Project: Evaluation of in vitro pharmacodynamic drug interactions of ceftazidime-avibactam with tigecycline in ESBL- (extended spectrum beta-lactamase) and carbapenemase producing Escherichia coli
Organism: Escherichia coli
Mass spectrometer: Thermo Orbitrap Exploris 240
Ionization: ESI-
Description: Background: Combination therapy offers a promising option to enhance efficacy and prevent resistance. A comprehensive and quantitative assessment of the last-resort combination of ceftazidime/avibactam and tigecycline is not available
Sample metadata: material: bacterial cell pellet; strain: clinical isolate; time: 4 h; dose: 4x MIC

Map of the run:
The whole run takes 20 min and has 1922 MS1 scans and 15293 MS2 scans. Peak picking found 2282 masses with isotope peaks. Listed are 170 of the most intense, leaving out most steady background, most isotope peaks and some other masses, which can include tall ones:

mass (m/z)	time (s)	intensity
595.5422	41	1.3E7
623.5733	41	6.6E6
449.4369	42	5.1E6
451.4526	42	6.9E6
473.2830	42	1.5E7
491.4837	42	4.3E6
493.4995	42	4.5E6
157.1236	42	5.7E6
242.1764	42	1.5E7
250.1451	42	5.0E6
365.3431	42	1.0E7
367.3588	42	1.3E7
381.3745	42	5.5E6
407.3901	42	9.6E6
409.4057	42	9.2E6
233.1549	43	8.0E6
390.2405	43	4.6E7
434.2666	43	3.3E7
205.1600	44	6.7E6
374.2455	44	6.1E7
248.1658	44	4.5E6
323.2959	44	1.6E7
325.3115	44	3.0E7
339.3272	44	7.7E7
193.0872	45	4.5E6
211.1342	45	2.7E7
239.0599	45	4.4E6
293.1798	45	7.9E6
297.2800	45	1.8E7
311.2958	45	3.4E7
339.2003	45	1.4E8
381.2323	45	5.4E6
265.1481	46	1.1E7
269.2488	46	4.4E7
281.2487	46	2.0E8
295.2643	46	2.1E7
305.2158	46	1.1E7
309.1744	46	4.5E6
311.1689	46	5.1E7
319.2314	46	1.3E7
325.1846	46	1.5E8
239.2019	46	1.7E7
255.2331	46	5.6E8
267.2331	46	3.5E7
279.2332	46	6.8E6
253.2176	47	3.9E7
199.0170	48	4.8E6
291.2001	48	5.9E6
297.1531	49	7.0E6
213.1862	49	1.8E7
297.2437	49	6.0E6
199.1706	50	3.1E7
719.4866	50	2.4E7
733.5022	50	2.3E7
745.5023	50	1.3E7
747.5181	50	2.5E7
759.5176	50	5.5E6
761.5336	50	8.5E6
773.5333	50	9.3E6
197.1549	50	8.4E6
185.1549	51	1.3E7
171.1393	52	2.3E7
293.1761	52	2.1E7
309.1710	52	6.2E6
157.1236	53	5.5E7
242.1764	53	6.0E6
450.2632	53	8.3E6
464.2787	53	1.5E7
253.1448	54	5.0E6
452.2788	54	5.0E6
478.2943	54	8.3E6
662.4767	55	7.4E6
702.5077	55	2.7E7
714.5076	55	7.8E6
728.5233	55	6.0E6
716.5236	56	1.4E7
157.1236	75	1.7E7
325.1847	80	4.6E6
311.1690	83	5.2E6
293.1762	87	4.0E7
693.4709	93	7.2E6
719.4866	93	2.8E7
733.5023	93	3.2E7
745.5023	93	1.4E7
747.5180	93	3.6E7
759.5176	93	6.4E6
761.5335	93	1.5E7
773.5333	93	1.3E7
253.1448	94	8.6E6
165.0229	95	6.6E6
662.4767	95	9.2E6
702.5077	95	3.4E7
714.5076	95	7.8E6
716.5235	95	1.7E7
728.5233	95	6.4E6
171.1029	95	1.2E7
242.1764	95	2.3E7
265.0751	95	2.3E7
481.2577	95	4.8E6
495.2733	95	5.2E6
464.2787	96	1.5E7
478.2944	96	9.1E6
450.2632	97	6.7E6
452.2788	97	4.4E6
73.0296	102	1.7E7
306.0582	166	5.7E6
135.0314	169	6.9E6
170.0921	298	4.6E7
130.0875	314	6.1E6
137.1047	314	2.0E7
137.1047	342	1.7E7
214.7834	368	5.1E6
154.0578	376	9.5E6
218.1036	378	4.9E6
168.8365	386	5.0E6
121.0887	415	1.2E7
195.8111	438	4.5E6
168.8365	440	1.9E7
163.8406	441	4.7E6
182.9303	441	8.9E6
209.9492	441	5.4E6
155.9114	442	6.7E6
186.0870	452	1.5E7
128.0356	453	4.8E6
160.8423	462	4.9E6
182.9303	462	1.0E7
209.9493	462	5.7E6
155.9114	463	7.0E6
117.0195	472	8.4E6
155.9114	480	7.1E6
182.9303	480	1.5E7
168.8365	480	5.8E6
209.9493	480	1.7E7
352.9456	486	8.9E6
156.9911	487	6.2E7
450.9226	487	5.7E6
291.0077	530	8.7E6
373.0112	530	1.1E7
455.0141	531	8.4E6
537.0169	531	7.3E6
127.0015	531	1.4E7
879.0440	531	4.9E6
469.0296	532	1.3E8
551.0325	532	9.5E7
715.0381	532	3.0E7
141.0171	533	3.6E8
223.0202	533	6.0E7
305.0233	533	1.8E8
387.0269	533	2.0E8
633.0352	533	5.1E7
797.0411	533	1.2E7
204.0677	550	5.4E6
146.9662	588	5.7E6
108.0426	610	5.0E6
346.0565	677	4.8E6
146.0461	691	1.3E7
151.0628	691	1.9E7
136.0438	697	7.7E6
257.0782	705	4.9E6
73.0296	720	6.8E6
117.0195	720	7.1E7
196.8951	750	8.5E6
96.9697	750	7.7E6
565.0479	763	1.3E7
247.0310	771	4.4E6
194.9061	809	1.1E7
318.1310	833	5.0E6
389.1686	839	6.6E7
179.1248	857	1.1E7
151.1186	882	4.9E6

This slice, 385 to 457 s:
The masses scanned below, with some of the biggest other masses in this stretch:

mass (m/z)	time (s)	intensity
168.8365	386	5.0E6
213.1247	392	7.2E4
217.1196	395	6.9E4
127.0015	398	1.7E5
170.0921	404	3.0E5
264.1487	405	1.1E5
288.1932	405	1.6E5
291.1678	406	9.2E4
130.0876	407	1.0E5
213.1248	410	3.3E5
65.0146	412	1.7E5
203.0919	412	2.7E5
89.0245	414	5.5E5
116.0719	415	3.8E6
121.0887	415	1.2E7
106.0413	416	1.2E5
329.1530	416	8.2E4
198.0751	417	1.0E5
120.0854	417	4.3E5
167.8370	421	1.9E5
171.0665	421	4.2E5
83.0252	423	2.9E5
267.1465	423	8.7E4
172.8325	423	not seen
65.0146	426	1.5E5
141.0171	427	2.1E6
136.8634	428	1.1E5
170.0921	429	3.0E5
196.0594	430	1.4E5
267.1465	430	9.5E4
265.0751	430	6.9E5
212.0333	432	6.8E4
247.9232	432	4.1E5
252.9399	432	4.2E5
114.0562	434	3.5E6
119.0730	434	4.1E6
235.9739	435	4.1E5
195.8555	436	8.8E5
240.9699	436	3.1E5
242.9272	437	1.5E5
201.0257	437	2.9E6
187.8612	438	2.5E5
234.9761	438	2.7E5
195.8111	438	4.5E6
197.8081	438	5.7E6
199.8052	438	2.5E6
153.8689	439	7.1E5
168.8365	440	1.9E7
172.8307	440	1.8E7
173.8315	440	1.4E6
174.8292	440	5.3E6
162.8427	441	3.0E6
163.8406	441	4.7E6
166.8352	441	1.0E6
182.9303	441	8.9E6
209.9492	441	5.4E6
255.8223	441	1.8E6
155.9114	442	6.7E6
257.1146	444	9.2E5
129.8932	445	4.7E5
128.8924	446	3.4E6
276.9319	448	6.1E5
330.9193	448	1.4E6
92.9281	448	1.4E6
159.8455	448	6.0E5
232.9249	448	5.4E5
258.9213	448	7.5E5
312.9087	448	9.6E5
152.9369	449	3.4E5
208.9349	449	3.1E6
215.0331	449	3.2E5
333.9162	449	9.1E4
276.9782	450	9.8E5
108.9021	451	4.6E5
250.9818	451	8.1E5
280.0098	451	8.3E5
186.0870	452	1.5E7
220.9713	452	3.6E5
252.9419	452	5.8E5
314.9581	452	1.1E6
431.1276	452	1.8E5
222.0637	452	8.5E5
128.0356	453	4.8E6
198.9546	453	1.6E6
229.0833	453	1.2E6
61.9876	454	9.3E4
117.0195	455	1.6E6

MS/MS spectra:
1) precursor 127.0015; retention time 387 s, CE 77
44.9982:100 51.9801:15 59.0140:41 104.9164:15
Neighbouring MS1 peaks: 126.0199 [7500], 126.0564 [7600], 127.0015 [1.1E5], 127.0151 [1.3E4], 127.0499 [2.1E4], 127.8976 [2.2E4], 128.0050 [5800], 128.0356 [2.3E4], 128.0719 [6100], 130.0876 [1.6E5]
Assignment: Likely salt cluster ion: C3H4O4Na-. A better scan would help confirm this.

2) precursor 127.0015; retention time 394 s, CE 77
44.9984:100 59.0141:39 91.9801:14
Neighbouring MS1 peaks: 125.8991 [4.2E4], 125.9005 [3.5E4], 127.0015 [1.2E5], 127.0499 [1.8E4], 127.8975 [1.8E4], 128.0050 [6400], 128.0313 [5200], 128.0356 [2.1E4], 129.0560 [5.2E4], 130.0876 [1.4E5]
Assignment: Likely salt cluster ion: C3H4O4Na-. A better scan would help confirm this.

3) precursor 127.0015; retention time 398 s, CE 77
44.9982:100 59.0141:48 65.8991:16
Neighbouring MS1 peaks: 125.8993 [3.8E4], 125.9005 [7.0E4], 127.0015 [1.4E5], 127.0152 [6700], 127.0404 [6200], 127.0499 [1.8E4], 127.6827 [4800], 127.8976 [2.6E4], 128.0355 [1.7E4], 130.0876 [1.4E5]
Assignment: Likely salt cluster ion: C3H4O4Na-.

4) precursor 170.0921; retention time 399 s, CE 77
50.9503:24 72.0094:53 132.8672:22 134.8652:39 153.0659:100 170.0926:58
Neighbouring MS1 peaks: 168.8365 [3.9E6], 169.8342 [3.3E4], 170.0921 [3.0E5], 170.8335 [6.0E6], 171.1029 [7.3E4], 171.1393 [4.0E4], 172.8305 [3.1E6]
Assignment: Mass differences fit NH3 to 153.0659.

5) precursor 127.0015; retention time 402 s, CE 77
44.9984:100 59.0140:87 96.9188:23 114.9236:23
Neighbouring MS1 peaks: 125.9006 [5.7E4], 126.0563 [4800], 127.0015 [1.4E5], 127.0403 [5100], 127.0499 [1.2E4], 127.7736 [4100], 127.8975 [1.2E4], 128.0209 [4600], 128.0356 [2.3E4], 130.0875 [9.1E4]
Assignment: Likely salt cluster ion: C3H4O4Na-.

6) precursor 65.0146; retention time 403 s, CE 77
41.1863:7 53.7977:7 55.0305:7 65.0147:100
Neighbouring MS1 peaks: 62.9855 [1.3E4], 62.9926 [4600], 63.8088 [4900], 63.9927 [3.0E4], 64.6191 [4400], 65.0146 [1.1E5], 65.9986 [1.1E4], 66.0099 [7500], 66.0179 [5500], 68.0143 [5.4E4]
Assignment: Composition C3HN2-; not identified further. A better scan would help confirm this.

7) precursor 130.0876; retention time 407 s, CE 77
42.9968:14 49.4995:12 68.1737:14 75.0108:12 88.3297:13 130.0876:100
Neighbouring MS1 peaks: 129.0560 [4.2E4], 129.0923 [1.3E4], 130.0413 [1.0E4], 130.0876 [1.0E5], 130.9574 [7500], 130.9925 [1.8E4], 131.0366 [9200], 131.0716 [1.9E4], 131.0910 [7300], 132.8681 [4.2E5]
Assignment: Ion formula probably C6H12NO2-. A better scan would help confirm this.

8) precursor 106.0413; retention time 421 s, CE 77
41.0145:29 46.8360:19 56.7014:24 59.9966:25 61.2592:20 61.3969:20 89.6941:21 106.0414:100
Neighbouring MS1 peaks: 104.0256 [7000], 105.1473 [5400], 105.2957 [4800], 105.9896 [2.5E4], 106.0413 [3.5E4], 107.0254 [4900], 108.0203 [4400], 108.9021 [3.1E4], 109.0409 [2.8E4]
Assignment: Composition C5H4N3-; not identified further. A better scan would help confirm this.

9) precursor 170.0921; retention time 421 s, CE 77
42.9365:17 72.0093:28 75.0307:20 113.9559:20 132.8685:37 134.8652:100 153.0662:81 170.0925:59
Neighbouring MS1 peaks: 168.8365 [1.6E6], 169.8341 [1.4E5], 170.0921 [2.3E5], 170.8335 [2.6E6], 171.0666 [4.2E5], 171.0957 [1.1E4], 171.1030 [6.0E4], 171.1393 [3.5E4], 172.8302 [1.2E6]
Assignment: Mass differences fit NH3 to 153.0662.

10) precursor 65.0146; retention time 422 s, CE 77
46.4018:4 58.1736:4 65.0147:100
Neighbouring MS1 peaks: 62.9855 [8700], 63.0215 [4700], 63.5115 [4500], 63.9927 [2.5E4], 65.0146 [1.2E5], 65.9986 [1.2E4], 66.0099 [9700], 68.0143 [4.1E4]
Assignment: Ion formula probably C3HN2-. A better scan would help confirm this.

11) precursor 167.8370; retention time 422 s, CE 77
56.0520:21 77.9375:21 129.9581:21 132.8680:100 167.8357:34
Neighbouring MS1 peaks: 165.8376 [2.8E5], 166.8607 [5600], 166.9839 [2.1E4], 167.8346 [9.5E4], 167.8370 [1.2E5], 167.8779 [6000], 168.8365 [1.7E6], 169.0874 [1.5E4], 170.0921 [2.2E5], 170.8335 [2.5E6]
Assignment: Reads as inorganic or metal-containing ion.

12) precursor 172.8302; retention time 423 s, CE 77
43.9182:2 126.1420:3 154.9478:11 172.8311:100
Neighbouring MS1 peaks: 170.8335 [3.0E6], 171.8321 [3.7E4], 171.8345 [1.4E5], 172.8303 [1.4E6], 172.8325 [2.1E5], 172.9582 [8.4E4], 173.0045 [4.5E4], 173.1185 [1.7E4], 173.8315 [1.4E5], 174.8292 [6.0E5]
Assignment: Reads as inorganic or metal-containing ion. A better scan would help confirm this.

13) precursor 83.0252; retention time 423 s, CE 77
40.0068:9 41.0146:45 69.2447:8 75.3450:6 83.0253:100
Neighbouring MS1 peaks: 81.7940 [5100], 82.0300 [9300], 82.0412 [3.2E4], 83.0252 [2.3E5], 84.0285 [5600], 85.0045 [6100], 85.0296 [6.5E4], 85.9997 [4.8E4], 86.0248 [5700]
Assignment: Likely formula C3H4N2O ([M-H]-, ion C3H3N2O-).
Ranked candidates for C3H4N2O [M-H]-:
- N-cyanoacetamide, CC(=O)NC#N, p=45%
- none of these, p=55%

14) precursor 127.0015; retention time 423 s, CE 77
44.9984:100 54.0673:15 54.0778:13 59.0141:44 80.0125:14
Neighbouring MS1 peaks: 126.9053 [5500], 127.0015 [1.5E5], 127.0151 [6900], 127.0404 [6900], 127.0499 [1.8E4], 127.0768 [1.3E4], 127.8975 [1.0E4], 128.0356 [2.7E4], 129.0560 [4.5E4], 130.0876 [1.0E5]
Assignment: Likely salt cluster ion: C3H4O4Na-.

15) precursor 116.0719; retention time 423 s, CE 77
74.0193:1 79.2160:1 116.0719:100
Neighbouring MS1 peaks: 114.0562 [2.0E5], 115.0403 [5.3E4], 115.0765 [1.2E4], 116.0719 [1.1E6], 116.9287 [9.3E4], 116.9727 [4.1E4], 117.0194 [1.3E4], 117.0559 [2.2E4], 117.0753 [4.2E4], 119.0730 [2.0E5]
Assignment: Composition C5H10NO2-; not identified further. A better scan would help confirm this.

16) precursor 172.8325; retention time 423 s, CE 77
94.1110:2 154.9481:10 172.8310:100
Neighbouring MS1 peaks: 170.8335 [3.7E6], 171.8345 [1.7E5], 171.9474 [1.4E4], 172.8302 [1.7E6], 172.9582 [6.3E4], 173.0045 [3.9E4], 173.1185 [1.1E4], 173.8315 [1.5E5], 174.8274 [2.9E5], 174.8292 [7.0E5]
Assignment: Reads as inorganic or metal-containing ion. A better scan would help confirm this.

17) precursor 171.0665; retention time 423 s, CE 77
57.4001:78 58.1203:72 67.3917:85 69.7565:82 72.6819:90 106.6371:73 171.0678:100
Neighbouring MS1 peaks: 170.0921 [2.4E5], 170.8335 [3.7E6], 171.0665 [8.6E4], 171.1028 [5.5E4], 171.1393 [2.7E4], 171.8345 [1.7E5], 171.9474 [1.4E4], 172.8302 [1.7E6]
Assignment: Composition C8H11O4-; not identified further. A better scan would help confirm this. The spectrum may be mixed.

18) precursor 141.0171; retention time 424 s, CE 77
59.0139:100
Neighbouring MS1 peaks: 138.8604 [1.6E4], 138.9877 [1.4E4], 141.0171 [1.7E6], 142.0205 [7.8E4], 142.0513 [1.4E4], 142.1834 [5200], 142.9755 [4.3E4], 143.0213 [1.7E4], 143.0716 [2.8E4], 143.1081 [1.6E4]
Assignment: Composition C4H6NaO4-; not identified further. Another ion of the same compound would help confirm this.
Assigned peaks:
- 59.0139: C2H3O2- (loss of C2H3NaO2)

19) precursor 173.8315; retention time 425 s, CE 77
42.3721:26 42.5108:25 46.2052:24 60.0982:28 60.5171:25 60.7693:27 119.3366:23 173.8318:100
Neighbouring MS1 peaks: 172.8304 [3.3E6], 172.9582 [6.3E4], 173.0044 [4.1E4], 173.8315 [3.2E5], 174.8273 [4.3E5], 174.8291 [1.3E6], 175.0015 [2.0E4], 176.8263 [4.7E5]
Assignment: Reads as inorganic or metal-containing ion. A better scan would help confirm this.

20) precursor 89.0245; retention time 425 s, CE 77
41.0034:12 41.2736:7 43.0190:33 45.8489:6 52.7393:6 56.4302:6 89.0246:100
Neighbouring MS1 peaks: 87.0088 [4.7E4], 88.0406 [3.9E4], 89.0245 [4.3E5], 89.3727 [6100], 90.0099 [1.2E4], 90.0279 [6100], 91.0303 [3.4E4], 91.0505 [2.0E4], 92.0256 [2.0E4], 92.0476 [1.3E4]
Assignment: Composition C3H5O3-; not identified further.
Assigned peaks:
- 41.0034: C2HO- (loss of CH4O2)
- 43.0190: C2H3O- (loss of CH2O2)
- 89.0246: precursor

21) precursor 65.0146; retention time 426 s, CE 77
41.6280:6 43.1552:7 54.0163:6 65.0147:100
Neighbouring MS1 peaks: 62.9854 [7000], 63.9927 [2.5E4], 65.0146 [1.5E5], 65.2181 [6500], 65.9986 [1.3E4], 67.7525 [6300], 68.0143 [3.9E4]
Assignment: Ion formula probably C3HN2-. A better scan would help confirm this.

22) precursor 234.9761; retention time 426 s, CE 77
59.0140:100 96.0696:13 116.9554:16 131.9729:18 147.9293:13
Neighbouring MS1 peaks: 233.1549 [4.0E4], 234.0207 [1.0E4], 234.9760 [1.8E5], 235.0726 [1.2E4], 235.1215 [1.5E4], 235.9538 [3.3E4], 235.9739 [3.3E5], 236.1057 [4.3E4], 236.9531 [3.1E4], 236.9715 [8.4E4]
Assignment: Reads as inorganic or metal-containing ion. A better scan would help confirm this.

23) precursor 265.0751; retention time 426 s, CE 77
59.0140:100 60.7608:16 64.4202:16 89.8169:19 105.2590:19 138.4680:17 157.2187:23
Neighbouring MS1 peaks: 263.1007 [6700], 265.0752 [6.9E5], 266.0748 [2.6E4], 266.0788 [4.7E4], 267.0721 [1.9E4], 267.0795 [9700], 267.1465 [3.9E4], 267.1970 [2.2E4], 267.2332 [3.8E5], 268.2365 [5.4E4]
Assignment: Composition C10H17O6S-; not identified further. A better scan would help confirm this. Some main peaks are unassigned, so the spectrum may be mixed.

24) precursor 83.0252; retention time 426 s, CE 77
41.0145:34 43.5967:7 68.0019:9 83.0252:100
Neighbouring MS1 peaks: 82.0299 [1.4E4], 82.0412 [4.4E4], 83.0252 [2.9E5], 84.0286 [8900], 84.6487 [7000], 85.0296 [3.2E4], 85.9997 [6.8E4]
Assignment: Likely formula C3H4N2O ([M-H]-, ion C3H3N2O-).
Ranked candidates for C3H4N2O [M-H]-:
- N-cyanoacetamide, CC(=O)NC#N, p=39%
- none of these, p=61%
Assigned peaks:
- 68.0019: C2N2O-•
- 83.0252: precursor

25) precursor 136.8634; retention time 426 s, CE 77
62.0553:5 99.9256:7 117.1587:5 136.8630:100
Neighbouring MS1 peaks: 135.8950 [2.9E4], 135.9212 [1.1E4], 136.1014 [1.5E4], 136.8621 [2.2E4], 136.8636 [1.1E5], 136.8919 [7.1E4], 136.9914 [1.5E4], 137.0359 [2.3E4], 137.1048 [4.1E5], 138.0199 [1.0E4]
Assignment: Reads as inorganic or metal-containing ion. A better scan would help confirm this. The spectrum may be mixed.

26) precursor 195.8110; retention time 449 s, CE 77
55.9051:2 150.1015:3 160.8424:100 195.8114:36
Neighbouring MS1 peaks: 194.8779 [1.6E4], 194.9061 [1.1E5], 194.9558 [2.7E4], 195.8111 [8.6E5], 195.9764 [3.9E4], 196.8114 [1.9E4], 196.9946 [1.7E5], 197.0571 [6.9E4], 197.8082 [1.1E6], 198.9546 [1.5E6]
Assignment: Reads as inorganic or metal-containing ion. A better scan would help confirm this.

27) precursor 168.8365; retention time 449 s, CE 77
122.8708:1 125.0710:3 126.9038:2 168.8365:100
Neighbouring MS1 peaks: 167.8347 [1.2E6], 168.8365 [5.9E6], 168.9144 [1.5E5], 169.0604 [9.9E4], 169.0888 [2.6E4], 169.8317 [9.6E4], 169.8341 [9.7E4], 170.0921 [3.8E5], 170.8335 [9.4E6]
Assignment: Reads as inorganic or metal-containing ion. A better scan would help confirm this.

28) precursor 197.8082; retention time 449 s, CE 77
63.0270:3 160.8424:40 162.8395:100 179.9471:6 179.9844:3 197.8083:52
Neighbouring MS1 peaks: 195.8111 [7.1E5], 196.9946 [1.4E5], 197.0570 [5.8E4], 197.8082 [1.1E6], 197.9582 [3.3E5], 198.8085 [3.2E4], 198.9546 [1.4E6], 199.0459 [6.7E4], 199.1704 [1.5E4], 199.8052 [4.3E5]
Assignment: Reads as inorganic or metal-containing ion.

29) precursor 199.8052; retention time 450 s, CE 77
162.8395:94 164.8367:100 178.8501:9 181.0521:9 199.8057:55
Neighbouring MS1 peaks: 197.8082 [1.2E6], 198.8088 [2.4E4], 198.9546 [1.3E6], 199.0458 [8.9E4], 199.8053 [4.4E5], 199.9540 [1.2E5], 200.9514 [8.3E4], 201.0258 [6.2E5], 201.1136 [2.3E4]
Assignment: Reads as inorganic or metal-containing ion.

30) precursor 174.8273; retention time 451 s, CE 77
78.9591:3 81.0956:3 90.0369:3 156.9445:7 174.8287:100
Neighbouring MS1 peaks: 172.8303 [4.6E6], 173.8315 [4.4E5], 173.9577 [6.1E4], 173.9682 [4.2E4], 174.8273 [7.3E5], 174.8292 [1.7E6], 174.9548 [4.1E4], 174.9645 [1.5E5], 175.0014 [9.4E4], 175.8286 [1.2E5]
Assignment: Reads as inorganic or metal-containing ion. A better scan would help confirm this.

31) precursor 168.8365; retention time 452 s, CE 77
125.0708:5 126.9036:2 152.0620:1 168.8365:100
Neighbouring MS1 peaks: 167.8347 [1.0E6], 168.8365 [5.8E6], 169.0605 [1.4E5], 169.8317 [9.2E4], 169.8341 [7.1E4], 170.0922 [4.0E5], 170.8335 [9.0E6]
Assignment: Reads as inorganic or metal-containing ion. A better scan would help confirm this.

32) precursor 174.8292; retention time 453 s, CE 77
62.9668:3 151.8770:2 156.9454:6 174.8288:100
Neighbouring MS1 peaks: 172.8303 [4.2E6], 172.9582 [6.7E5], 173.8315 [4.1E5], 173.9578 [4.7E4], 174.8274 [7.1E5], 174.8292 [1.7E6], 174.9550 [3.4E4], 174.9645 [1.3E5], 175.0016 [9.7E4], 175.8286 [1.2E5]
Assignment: Reads as inorganic or metal-containing ion. A better scan would help confirm this.

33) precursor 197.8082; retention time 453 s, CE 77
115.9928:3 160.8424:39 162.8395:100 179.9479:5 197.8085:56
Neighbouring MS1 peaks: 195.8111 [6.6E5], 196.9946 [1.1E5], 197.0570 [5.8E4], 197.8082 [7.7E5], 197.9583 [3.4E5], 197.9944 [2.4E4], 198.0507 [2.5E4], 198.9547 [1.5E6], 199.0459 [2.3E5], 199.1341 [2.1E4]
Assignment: Reads as inorganic or metal-containing ion.

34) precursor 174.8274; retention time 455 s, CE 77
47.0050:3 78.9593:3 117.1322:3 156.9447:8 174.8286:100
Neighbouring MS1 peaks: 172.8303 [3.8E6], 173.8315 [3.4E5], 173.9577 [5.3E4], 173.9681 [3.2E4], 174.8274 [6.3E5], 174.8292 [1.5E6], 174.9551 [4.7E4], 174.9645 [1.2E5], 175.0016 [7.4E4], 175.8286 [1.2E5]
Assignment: Reads as inorganic or metal-containing ion. A better scan would help confirm this.

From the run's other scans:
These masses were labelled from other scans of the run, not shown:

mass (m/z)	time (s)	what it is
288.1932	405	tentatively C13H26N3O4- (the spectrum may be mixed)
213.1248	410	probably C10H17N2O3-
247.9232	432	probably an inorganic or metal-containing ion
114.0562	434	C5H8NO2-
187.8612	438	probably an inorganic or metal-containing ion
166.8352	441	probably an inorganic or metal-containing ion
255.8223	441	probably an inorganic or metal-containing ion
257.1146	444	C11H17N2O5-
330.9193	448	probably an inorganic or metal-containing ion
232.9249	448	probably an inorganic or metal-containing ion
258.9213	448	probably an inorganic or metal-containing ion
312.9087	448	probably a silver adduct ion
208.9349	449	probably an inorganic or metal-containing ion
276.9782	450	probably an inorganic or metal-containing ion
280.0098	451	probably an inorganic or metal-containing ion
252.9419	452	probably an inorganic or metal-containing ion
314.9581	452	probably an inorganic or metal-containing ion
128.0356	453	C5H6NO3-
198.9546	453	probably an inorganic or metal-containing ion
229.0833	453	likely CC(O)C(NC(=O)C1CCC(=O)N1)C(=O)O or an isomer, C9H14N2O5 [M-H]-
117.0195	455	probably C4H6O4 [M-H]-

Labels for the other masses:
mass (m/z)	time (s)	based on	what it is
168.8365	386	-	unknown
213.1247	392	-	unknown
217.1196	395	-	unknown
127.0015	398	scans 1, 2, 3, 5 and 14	probably a salt cluster ion
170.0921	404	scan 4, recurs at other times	unknown (perhaps background, or a peak's tail)
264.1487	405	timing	probably [M+Cl]- of the molecule that gives 288.1932 (tentatively C11H23N3O2)
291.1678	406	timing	probably [M+NO3]- of the molecule that gives 288.1932 (tentatively C11H23N3O2)
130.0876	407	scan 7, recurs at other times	tentatively C6H12NO2- (perhaps background, or a peak's tail)
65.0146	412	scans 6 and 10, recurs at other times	probably C3HN2- (perhaps background, or a peak's tail)
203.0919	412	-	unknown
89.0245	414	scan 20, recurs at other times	C3H5O3- (perhaps background, or a peak's tail)
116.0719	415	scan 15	probably C5H10NO2-
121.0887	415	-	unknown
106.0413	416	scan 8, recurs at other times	probably C5H4N3- (perhaps background, or a peak's tail)
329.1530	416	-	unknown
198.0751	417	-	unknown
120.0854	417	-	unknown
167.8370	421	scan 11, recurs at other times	probably an inorganic or metal-containing ion (perhaps background, or a peak's tail)
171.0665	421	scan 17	probably C8H11O4- (the spectrum may be mixed)
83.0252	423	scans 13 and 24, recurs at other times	probably C3H4N2O [M-H]- (perhaps background, or a peak's tail)
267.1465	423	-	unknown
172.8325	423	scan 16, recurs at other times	probably an inorganic or metal-containing ion (not in the survey scan, so doubtful) (perhaps background, or a peak's tail)
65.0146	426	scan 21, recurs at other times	tentatively C3HN2- (perhaps background, or a peak's tail)
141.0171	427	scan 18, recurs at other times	probably C4H6NaO4- (perhaps background, or a peak's tail)
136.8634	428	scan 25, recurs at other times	probably an inorganic or metal-containing ion (perhaps background, or a peak's tail)
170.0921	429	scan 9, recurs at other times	unknown (perhaps background, or a peak's tail)
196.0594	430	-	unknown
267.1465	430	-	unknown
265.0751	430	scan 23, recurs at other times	probably C10H17O6S- (the spectrum may be mixed) (perhaps background, or a peak's tail)
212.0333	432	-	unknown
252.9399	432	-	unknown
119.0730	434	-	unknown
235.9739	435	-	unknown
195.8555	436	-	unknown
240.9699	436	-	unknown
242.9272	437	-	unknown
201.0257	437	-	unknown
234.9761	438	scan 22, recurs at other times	probably an inorganic or metal-containing ion (perhaps background, or a peak's tail)
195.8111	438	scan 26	probably an inorganic or metal-containing ion
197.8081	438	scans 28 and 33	probably an inorganic or metal-containing ion
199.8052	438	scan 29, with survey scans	probably an isotope peak of 197.8081
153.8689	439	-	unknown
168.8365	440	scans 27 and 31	probably an inorganic or metal-containing ion
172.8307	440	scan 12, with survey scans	probably an isotope peak of 170.8335
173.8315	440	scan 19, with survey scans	probably an isotope peak of 170.8335
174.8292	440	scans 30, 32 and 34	probably an inorganic or metal-containing ion
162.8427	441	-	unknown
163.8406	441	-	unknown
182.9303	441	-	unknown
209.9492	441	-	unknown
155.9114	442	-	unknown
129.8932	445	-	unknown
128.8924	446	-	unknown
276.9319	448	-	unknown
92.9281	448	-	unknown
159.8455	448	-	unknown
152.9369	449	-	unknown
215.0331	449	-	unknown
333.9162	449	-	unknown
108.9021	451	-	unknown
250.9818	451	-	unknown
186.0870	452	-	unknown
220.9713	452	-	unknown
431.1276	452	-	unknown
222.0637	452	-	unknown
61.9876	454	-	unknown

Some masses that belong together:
- At 405 s, 3 masses probably come from one molecule, C11H23N3O2: 288.1932 [M+CH3COO]-, 264.1487 [M+Cl]- and 291.1678 [M+NO3]-.